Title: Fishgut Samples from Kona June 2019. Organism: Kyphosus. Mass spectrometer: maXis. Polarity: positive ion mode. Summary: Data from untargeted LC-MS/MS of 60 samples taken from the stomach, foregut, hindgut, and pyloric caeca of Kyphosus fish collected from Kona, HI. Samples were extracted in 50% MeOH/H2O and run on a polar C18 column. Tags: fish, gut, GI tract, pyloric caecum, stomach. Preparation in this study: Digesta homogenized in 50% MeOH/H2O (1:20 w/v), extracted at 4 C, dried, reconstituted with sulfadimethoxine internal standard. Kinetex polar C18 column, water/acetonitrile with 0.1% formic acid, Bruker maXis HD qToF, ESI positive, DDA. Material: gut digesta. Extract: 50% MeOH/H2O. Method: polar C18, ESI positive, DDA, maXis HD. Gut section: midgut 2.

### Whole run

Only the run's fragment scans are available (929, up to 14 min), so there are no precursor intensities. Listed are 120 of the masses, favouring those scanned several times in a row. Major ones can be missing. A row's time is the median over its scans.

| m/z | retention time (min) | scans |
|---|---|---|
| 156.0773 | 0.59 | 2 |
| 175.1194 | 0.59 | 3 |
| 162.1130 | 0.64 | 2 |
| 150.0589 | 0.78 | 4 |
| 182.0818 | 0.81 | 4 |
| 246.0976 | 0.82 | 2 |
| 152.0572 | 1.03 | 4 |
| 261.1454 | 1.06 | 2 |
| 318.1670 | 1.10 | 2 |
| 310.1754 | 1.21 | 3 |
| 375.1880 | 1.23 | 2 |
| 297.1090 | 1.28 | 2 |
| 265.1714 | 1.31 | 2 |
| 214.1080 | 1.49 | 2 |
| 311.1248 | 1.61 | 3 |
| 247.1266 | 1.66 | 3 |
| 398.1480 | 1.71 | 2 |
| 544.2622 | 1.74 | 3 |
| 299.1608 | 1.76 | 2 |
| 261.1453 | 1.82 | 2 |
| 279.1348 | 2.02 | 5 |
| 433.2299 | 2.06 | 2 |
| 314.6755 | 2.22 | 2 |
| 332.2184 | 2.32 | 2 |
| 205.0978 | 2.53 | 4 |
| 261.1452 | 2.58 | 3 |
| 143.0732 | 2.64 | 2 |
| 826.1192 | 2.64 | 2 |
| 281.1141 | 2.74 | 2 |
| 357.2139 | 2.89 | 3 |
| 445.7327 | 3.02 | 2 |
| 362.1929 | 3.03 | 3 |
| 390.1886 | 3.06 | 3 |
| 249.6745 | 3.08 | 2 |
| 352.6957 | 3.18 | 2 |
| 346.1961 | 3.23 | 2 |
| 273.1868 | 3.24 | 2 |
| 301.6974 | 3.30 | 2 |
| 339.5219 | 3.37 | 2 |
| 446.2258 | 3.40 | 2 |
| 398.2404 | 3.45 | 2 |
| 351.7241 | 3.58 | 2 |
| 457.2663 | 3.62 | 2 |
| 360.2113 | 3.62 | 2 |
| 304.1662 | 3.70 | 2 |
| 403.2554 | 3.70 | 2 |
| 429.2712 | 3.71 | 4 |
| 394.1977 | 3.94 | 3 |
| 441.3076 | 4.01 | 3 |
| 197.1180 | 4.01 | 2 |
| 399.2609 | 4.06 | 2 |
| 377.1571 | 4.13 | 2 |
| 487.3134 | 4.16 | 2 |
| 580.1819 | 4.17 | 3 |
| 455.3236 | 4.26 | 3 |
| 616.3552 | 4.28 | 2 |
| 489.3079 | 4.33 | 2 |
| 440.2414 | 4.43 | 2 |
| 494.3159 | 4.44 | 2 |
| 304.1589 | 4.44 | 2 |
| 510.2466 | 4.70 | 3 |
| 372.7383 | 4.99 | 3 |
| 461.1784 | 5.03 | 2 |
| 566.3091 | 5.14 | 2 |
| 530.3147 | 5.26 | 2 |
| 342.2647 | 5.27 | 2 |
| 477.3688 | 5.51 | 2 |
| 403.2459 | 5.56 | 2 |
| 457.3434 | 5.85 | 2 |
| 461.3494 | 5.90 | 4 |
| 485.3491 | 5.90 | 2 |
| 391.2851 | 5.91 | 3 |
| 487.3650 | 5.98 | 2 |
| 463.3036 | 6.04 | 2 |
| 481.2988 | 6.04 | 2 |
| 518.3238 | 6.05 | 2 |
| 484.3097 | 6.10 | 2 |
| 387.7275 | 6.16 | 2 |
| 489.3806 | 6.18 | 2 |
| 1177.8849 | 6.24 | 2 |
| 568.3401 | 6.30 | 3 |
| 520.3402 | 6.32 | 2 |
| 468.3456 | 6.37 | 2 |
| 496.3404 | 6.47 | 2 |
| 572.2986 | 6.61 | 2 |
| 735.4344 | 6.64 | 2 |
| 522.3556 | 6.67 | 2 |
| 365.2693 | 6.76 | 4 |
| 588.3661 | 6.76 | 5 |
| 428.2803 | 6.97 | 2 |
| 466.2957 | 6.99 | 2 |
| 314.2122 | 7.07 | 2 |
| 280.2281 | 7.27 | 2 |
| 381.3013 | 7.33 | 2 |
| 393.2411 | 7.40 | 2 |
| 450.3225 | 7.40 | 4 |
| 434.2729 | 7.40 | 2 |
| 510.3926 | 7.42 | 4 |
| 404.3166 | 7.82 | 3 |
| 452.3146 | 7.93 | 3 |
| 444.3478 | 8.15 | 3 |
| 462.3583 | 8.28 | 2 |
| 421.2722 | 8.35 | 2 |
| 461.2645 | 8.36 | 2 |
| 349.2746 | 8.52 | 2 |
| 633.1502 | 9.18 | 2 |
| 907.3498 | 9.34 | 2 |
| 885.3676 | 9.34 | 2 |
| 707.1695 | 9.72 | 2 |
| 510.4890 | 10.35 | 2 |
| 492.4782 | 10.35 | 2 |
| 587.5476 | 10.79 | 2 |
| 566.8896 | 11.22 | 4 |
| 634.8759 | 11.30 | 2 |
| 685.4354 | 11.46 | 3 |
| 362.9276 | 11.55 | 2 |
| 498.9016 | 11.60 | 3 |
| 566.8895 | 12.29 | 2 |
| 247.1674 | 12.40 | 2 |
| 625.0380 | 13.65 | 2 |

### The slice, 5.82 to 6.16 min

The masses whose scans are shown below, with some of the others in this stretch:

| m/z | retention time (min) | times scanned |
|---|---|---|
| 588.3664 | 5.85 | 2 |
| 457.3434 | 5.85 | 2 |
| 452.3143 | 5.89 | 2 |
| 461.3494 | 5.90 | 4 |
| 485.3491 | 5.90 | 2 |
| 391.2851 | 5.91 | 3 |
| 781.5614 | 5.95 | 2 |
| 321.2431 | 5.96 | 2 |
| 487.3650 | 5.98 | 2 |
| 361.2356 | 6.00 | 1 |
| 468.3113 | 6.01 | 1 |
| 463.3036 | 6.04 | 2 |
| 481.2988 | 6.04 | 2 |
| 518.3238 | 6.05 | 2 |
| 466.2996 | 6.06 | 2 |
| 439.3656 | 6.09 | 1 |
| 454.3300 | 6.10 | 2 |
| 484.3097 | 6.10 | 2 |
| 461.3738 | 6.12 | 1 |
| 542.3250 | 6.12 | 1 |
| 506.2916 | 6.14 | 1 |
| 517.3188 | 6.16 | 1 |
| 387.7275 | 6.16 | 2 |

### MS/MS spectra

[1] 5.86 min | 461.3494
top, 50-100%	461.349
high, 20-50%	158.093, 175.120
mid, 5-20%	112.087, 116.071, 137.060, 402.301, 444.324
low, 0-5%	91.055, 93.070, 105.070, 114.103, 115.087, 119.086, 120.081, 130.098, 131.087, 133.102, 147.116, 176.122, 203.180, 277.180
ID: Lipid FA 20:4 amide of arginine (C26H44N4O3, [M+H]+), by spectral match. Double-bond position and branching are not determined.
Peaks:
91.055 = C7H7+
93.070 = C7H9+
105.070 = C8H9+
112.087 = C5H10N3+
114.103 = C5H12N3+
115.087 = C5H11N2O+
116.071 = C5H10NO2+
119.086 = C9H11+
130.098 = C5H12N3O+
133.102 = C10H13+
158.093 = C6H12N3O2+
175.120 = C6H15N4O2+
203.180 = C15H23+
402.301 = C25H40NO3+ (CH5N3 lost)
444.324 = C26H42N3O3+ (NH3 lost)
461.349 = precursor

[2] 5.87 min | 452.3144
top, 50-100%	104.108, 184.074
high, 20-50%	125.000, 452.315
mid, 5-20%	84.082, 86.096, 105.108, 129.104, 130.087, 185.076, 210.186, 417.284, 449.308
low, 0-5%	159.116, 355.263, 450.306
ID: Tentatively the lipid LPC O-14:1 (C22H46NO6P, [M+H]+).
Peaks:
86.096 = C5H12N+
104.108 = C5H14NO+
125.000 = C2H6O4P+
130.087 = C6H12NO2+
184.074 = C5H15NO4P+
210.186 = C13H24NO+
355.263 = C17H40O5P+ (C5H7NO lost)
452.315 = precursor

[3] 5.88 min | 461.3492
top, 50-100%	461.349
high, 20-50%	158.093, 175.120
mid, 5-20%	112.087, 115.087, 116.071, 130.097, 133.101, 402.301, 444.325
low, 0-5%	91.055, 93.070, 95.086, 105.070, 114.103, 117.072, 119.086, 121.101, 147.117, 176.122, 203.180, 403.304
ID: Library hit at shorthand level: FA 20:4 amide of arginine | C26H44N4O3 | [M+H]+.
Peaks:
91.055 = C7H7+
93.070 = C7H9+
95.086 = C7H11+
105.070 = C8H9+
112.087 = C5H10N3+
114.103 = C5H12N3+
115.087 = C5H11N2O+
116.071 = C5H10NO2+
119.086 = C9H11+
121.101 = C9H13+
130.097 = C5H12N3O+
133.101 = C10H13+
147.117 = C11H15+
158.093 = C6H12N3O2+
175.120 = C6H15N4O2+
203.180 = C15H23+
402.301 = C25H40NO3+ (CH5N3 lost)
444.325 = C26H42N3O3+ (NH3 lost)
461.349 = precursor

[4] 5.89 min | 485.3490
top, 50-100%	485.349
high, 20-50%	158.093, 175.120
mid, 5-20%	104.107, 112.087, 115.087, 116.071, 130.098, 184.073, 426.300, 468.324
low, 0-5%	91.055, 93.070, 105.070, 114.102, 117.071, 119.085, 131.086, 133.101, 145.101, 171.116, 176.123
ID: [M+H]+ of FA 22:6 amide of arginine, C28H44N4O3; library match, given at the level the spectrum supports.
Peaks:
91.055 = C7H7+
93.070 = C7H9+
105.070 = C8H9+
112.087 = C5H10N3+
114.102 = C5H12N3+
115.087 = C5H11N2O+
116.071 = C5H10NO2+
117.071 = C9H9+
119.085 = C9H11+
130.098 = C5H12N3O+
131.086 = C10H11+
133.101 = C10H13+
145.101 = C11H13+
158.093 = C6H12N3O2+
175.120 = C6H15N4O2+
468.324 = C28H42N3O3+ (NH3 lost)
485.349 = precursor

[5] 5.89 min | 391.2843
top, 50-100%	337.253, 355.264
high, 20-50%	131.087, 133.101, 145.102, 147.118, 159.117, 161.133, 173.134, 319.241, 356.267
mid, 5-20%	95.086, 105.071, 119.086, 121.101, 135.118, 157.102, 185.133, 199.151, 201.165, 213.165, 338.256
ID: Ion formula C24H39O4+; adduct and structure open. May be an in-source fragment.
Peaks:
95.086 = C7H11+
105.071 = C8H9+
119.086 = C9H11+
121.101 = C9H13+
131.087 = C10H11+
133.101 = C10H13+
135.118 = C10H15+
145.102 = C11H13+
147.118 = C11H15+
157.102 = C12H13+
159.117 = C12H15+
161.133 = C12H17+
173.134 = C13H17+
185.133 = C14H17+
201.165 = C15H21+
213.165 = C16H21+
337.253 = C24H33O+ (3 H2O lost)
355.264 = C24H35O2+ (2 H2O lost)

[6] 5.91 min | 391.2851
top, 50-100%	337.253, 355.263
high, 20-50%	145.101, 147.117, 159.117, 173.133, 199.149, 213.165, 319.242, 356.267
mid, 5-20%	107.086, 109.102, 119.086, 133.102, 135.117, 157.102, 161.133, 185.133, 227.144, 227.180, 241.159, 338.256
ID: Ion formula C24H39O4+; adduct and structure open. May be an in-source fragment.
Peaks:
107.086 = C8H11+
109.102 = C8H13+
119.086 = C9H11+
133.102 = C10H13+
135.117 = C10H15+
145.101 = C11H13+
147.117 = C11H15+
157.102 = C12H13+
159.117 = C12H15+
161.133 = C12H17+
173.133 = C13H17+
185.133 = C14H17+
199.149 = C15H19+
213.165 = C16H21+
227.180 = C17H23+
319.242 = C24H31+
337.253 = C24H33O+ (3 H2O lost)
355.263 = C24H35O2+ (2 H2O lost)

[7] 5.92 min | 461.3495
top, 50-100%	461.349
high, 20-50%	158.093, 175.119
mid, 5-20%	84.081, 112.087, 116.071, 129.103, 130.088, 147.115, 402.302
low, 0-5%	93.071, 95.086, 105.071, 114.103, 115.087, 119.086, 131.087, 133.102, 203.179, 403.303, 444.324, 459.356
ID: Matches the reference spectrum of FA 20:4 amide of arginine: C26H44N4O3, ion [M+H]+. The chain is known only by its carbons and double bonds.
Peaks:
93.071 = C7H9+
95.086 = C7H11+
105.071 = C8H9+
112.087 = C5H10N3+
114.103 = C5H12N3+
115.087 = C5H11N2O+
116.071 = C5H10NO2+
119.086 = C9H11+
131.087 = C10H11+
133.102 = C10H13+
158.093 = C6H12N3O2+
175.119 = C6H15N4O2+
203.179 = C15H23+
402.302 = C25H40NO3+ (CH5N3 lost)
444.324 = C26H42N3O3+ (NH3 lost)
461.349 = precursor

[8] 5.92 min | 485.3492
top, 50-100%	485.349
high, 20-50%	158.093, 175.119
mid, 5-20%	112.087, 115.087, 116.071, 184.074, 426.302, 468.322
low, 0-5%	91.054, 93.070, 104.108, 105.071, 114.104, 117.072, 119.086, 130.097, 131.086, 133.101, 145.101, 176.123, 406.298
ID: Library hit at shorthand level: FA 22:6 amide of arginine | C28H44N4O3 | [M+H]+. The chain is known only by its carbons and double bonds.
Peaks:
91.054 = C7H7+
93.070 = C7H9+
105.071 = C8H9+
112.087 = C5H10N3+
114.104 = C5H12N3+
115.087 = C5H11N2O+
116.071 = C5H10NO2+
119.086 = C9H11+
130.097 = C5H12N3O+
131.086 = C10H11+
133.101 = C10H13+
145.101 = C11H13+
158.093 = C6H12N3O2+
175.119 = C6H15N4O2+
426.302 = C27H40NO3+ (CH5N3 lost)
468.322 = C28H42N3O3+ (NH3 lost)
485.349 = precursor

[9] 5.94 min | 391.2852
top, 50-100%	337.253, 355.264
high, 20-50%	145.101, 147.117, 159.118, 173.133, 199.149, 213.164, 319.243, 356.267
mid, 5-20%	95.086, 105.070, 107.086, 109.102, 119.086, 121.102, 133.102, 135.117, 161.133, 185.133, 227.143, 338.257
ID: Ion formula C24H39O4+; adduct and structure open. May be an in-source fragment.
Peaks:
95.086 = C7H11+
105.070 = C8H9+
107.086 = C8H11+
109.102 = C8H13+
119.086 = C9H11+
121.102 = C9H13+
133.102 = C10H13+
135.117 = C10H15+
145.101 = C11H13+
147.117 = C11H15+
159.118 = C12H15+
161.133 = C12H17+
173.133 = C13H17+
185.133 = C14H17+
199.149 = C15H19+
213.164 = C16H21+
319.243 = C24H31+
337.253 = C24H33O+ (3 H2O lost)
355.264 = C24H35O2+ (2 H2O lost)

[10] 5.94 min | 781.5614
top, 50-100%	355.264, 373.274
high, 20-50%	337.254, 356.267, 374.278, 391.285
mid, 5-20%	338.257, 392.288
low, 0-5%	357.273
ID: Ion formula C48H77O8+; adduct and structure open.
Peaks:
337.254 = C24H33O+
355.264 = C24H35O2+
373.274 = C24H37O3+
391.285 = C24H39O4+

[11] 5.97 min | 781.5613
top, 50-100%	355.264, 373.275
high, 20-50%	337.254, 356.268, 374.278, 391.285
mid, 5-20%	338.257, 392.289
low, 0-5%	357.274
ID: Ion formula C48H77O8+; adduct and structure open. Class: Steroids and steroid derivatives.
Peaks:
337.254 = C24H33O+
355.264 = C24H35O2+
373.275 = C24H37O3+
391.285 = C24H39O4+

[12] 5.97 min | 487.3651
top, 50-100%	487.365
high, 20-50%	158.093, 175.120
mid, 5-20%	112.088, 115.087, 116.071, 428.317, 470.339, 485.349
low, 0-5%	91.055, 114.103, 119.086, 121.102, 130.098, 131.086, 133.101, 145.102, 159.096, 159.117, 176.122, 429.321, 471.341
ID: Likely formula C28H46N4O3 ([M+H]+, ion C28H47N4O3+).
Peaks:
91.055 = C7H7+
112.088 = C5H10N3+
114.103 = C5H12N3+
115.087 = C5H11N2O+
116.071 = C5H10NO2+
119.086 = C9H11+
121.102 = C9H13+
130.098 = C5H12N3O+
131.086 = C10H11+
133.101 = C10H13+
145.102 = C11H13+
158.093 = C6H12N3O2+
159.117 = C12H15+
175.120 = C6H15N4O2+
428.317 = C27H42NO3+ (CH5N3 lost)
470.339 = C28H44N3O3+ (NH3 lost)
487.365 = precursor

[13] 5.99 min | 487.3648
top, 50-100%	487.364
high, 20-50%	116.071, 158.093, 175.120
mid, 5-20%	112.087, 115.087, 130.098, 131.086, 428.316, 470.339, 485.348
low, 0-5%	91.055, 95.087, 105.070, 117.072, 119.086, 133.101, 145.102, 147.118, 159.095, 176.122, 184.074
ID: Likely formula C28H46N4O3 ([M+H]+, ion C28H47N4O3+).
Peaks:
91.055 = C7H7+
105.070 = C8H9+
112.087 = C5H10N3+
115.087 = C5H11N2O+
116.071 = C5H10NO2+
119.086 = C9H11+
130.098 = C5H12N3O+
131.086 = C10H11+
145.102 = C11H13+
158.093 = C6H12N3O2+
175.120 = C6H15N4O2+
470.339 = C28H44N3O3+ (NH3 lost)
487.364 = precursor

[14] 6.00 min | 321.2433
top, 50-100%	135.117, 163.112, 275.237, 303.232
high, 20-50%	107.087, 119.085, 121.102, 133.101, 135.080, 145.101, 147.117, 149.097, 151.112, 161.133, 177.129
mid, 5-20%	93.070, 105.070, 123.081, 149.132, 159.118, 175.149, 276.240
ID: Tentatively 12,15-Epoxy-13,14-dimethyloctadeca-12,14,16-trienoic acid, CC=Cc1oc(CCCCCCCCCCC(=O)O)c(C)c1C or a related isomer (C20H32O3, [M+H]+).
Peaks:
93.070 = C7H9+
105.070 = C8H9+
107.087 = C8H11+
119.085 = C9H11+
121.102 = C9H13+
123.081 = C8H11O+
133.101 = C10H13+
135.117 = C10H15+
145.101 = C11H13+
147.117 = C11H15+
149.097 = C10H13O+
149.132 = C11H17+
151.112 = C10H15O+
159.118 = C12H15+
161.133 = C12H17+
163.112 = C11H15O+
175.149 = C13H19+
177.129 = C12H17O+
275.237 = C19H31O+ (CH2O2 lost)
303.232 = C20H31O2+ (H2O lost)

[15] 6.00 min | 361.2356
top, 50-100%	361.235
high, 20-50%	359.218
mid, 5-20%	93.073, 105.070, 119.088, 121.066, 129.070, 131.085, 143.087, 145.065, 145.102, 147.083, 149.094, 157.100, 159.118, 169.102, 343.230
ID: Ion formula probably C20H34NaO4+.
Peaks:
105.070 = C8H9+
121.066 = C8H9O+
129.070 = C10H9+
143.087 = C11H11+
145.065 = C10H9O+
145.102 = C11H13+
149.094 = C8H14NaO+
159.118 = C12H15+
169.102 = C13H13+
361.235 = precursor

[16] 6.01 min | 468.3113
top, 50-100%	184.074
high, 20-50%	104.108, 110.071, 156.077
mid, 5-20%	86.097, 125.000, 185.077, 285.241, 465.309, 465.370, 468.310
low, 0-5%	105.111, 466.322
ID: [M+H]+ of LPC 14:0, C22H46NO7P (rule-based lipid annotation). The spectrum gives chain length, not branching or attachment site.
Peaks:
86.097 = C5H12N+
104.108 = C5H14NO+
125.000 = C2H6O4P+
184.074 = C5H15NO4P+
468.310 = precursor

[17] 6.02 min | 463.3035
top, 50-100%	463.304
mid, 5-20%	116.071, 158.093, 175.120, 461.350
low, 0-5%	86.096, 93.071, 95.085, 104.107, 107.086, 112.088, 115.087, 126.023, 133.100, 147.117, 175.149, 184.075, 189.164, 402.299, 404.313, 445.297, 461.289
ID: Small ions: 158.093 C6H12N3O2+, 147.117 C11H15+, 116.071 C5H10NO2+, 115.087 C5H11N2O+, 107.086 C8H11+, 104.107 C5H14NO+, 95.085 C7H11+, 93.071 C7H9+, 86.096 C5H12N+. Possible markers: 104.107 (choline). No formula scored well. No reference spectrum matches.

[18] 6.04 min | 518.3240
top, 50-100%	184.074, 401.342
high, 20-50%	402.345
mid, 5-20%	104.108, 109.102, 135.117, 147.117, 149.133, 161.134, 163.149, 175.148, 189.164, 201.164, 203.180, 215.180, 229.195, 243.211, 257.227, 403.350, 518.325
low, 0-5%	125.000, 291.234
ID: LPC 18:3, C26H48NO7P, [M+H]+; lysophosphatidylcholine by its class-specific fragments.
Peaks:
104.108 = C5H14NO+
109.102 = C8H13+
125.000 = C2H6O4P+
135.117 = C10H15+
147.117 = C11H15+
149.133 = C11H17+
161.134 = C12H17+
163.149 = C12H19+
175.148 = C13H19+
184.074 = C5H15NO4P+
189.164 = C14H21+
201.164 = C15H21+
203.180 = C15H23+
215.180 = C16H23+
229.195 = C17H25+
243.211 = C18H27+
257.227 = C19H29+
291.234 = C19H31O2+
518.325 = precursor

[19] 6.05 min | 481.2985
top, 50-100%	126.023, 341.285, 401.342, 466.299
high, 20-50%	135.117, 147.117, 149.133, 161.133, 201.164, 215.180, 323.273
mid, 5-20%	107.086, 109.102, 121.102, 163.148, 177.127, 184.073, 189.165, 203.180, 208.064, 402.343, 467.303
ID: Likely formula C27H48O7S ([M+H-2H2O]+, ion C27H45O5S+). This scan alone may not settle the call.
Peaks:
107.086 = C8H11+
109.102 = C8H13+
121.102 = C9H13+
135.117 = C10H15+
147.117 = C11H15+
149.133 = C11H17+
161.133 = C12H17+
163.148 = C12H19+
189.165 = C14H21+
201.164 = C15H21+
203.180 = C15H23+
215.180 = C16H23+
323.273 = C24H35+
341.285 = C24H37O+
401.342 = C27H45O2+ (SO3 lost)

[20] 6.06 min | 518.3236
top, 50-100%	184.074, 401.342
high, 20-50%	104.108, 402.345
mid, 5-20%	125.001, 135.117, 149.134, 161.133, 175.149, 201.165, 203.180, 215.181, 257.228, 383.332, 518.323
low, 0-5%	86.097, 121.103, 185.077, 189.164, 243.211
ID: Tentatively the lipid LPC 18:3 (C26H48NO7P, [M+H]+).
Peaks:
86.097 = C5H12N+
104.108 = C5H14NO+
125.001 = C2H6O4P+
135.117 = C10H15+
161.133 = C12H17+
175.149 = C13H19+
184.074 = C5H15NO4P+
189.164 = C14H21+
201.165 = C15H21+
203.180 = C15H23+
215.181 = C16H23+
243.211 = C18H27+
257.228 = C19H29+
518.323 = precursor

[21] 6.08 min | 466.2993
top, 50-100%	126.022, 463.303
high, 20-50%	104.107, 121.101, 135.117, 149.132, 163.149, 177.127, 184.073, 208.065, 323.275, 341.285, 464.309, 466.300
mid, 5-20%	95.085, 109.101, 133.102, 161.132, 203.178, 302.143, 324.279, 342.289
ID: Small ions: 163.149 C12H19+, 161.132 C12H17+, 149.132 C11H17+, 135.117 C10H15+, 133.102 C10H13+, 121.101 C9H13+, 109.101 C8H13+, 104.107 C5H14NO+, 95.085 C7H11+. Possible markers: 104.107 (choline). No formula scored well. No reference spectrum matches.

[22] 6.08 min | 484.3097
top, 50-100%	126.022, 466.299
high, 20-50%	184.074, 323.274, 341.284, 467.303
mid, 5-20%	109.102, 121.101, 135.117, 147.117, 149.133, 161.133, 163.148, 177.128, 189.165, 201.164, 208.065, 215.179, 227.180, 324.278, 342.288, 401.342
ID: Neutral formula C26H45NO5S ([M+H]+); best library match Taurolithocholic acid, SMILES CC(CCC(=O)NCCS(=O)(=O)O)C1CCC2C3CCC4CC(O)CCC4(C)C3CCC12C. Alternative with the same formula: CC(CCC(=O)NCCS(=O)(=O)O)C1CCC2C3CCC4CCCCC4(C)C3CC(O)C12C.
Peaks:
109.102 = C8H13+
121.101 = C9H13+
126.022 = C2H8NO3S+
135.117 = C10H15+
147.117 = C11H15+
149.133 = C11H17+
161.133 = C12H17+
163.148 = C12H19+
177.128 = C12H17O+
189.165 = C14H21+
201.164 = C15H21+
208.065 = C7H14NO4S+
215.179 = C16H23+
227.180 = C17H23+
323.274 = C24H35+
341.284 = C24H37O+
466.299 = C26H44NO4S+ (H2O lost)

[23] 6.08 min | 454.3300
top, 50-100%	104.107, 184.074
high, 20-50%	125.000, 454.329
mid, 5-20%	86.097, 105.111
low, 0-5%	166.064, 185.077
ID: Likely the lipid LPC O-14:0 (C22H48NO6P, [M+H]+).
Peaks:
86.097 = C5H12N+
104.107 = C5H14NO+
125.000 = C2H6O4P+
166.064 = C5H13NO3P+
184.074 = C5H15NO4P+
454.329 = precursor

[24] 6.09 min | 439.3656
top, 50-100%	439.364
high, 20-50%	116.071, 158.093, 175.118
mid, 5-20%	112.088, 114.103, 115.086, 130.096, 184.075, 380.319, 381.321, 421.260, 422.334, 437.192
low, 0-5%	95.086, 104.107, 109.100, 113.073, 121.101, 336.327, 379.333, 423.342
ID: Likely the lipid FA 18:1 amide of arginine (C24H46N4O3, [M+H]+).
Peaks:
95.086 = C7H11+
104.107 = C5H14NO+
112.088 = C5H10N3+
114.103 = C5H12N3+
115.086 = C5H11N2O+
116.071 = C5H10NO2+
121.101 = C9H13+
158.093 = C6H12N3O2+
336.327 = C22H42NO+
379.333 = C23H43N2O2+ (CH4N2O lost)
380.319 = C23H42NO3+ (CH5N3 lost)
439.364 = precursor

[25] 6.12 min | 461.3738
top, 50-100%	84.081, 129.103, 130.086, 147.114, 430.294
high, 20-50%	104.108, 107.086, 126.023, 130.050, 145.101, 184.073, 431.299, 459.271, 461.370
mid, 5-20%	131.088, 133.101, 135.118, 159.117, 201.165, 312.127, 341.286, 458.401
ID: Small ions: 159.117 C12H15+, 145.101 C11H13+, 135.118 C10H15+, 133.101 C10H13+, 130.050 C5H8NO3+, 129.103 C6H13N2O+, 107.086 C8H11+, 104.108 C5H14NO+, 84.081 C5H10N+. Possible markers: 104.108 (choline), 84.081 (lysine or pipecolate immonium). No formula scored well. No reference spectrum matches.

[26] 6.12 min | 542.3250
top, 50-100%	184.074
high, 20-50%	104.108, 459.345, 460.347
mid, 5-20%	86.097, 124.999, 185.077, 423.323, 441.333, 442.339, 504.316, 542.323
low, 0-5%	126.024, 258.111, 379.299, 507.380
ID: Fragments are those of a lysophosphatidylcholine. Mass fits LPC 20:5, C28H48NO7P, as [M+H]+. The chain is known only by its carbons and double bonds.
Peaks:
86.097 = C5H12N+
104.108 = C5H14NO+
184.074 = C5H15NO4P+
258.111 = C8H21NO6P+
542.323 = precursor

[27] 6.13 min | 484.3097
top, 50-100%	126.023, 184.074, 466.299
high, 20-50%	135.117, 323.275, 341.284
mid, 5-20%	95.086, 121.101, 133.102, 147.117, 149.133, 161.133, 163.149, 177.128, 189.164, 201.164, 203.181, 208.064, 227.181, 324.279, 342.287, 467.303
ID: [M+H]+, C26H45NO5S, CC(CCC(=O)NCCS(=O)(=O)O)C1CCC2C3CCC4CC(O)CCC4(C)C3CCC12C, Taurolithocholic acid [level 2] The isomer CC(CCC(=O)NCCS(=O)(=O)O)C1CCC2C3CCC4CCCCC4(C)C3CC(O)C12C fits about as well.
Peaks:
121.101 = C9H13+
126.023 = C2H8NO3S+
133.102 = C10H13+
135.117 = C10H15+
147.117 = C11H15+
149.133 = C11H17+
161.133 = C12H17+
163.149 = C12H19+
177.128 = C12H17O+
189.164 = C14H21+
201.164 = C15H21+
203.181 = C15H23+
208.064 = C7H14NO4S+
227.181 = C17H23+
323.275 = C24H35+
341.284 = C24H37O+
466.299 = C26H44NO4S+ (H2O lost)

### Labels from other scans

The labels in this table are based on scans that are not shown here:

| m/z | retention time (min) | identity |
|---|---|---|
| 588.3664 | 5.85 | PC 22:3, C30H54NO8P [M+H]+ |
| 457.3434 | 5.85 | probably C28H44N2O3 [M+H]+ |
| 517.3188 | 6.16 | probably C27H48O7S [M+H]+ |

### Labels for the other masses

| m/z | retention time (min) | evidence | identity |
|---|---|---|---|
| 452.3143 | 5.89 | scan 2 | tentatively LPC O-14:1, C22H46NO6P [M+H]+ |
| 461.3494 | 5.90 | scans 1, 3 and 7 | putatively FA 20:4 amide of arginine, C26H44N4O3 [M+H]+ |
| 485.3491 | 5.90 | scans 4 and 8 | putatively FA 22:6 amide of arginine, C28H44N4O3 [M+H]+ |
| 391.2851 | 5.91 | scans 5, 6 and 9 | C24H39O4+ |
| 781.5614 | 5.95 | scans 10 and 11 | C48H77O8+ |
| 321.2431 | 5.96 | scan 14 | tentatively 12,15-Epoxy-13,14-dimethyloctadeca-12,14,16-trienoic acid or an isomer, C20H32O3 [M+H]+ |
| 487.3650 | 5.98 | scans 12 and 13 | probably C28H46N4O3 [M+H]+ |
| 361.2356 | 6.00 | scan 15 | tentatively C20H34NaO4+ |
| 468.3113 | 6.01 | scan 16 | LPC 14:0, C22H46NO7P [M+H]+ |
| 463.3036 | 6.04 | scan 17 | unassigned |
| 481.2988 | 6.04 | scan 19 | probably C27H48O7S [M+H-2H2O]+ |
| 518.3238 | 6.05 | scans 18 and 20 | LPC 18:3, C26H48NO7P [M+H]+ |
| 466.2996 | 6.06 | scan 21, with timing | probably [M+H-H2O]+ of the molecule that gives 484.3097 (putatively Taurolithocholic acid or an isomer) |
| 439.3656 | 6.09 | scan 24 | likely FA 18:1 amide of arginine, C24H46N4O3 [M+H]+ |
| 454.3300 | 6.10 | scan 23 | likely LPC O-14:0, C22H48NO6P [M+H]+ |
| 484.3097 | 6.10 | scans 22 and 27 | putatively Taurolithocholic acid or an isomer, C26H45NO5S [M+H]+ |
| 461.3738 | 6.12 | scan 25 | unassigned |
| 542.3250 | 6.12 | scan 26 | LPC 20:5, C28H48NO7P [M+H]+ |
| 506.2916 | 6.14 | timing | probably [M+Na]+ of the molecule that gives 484.3097 (putatively Taurolithocholic acid or an isomer) |
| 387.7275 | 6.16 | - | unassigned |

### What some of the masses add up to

- At 6.10 min, 3 masses probably come from one molecule, putatively Taurolithocholic acid or an isomer (C26H45NO5S): 484.3097 [M+H]+, 506.2916 [M+Na]+ and 466.2996 [M+H-H2O]+.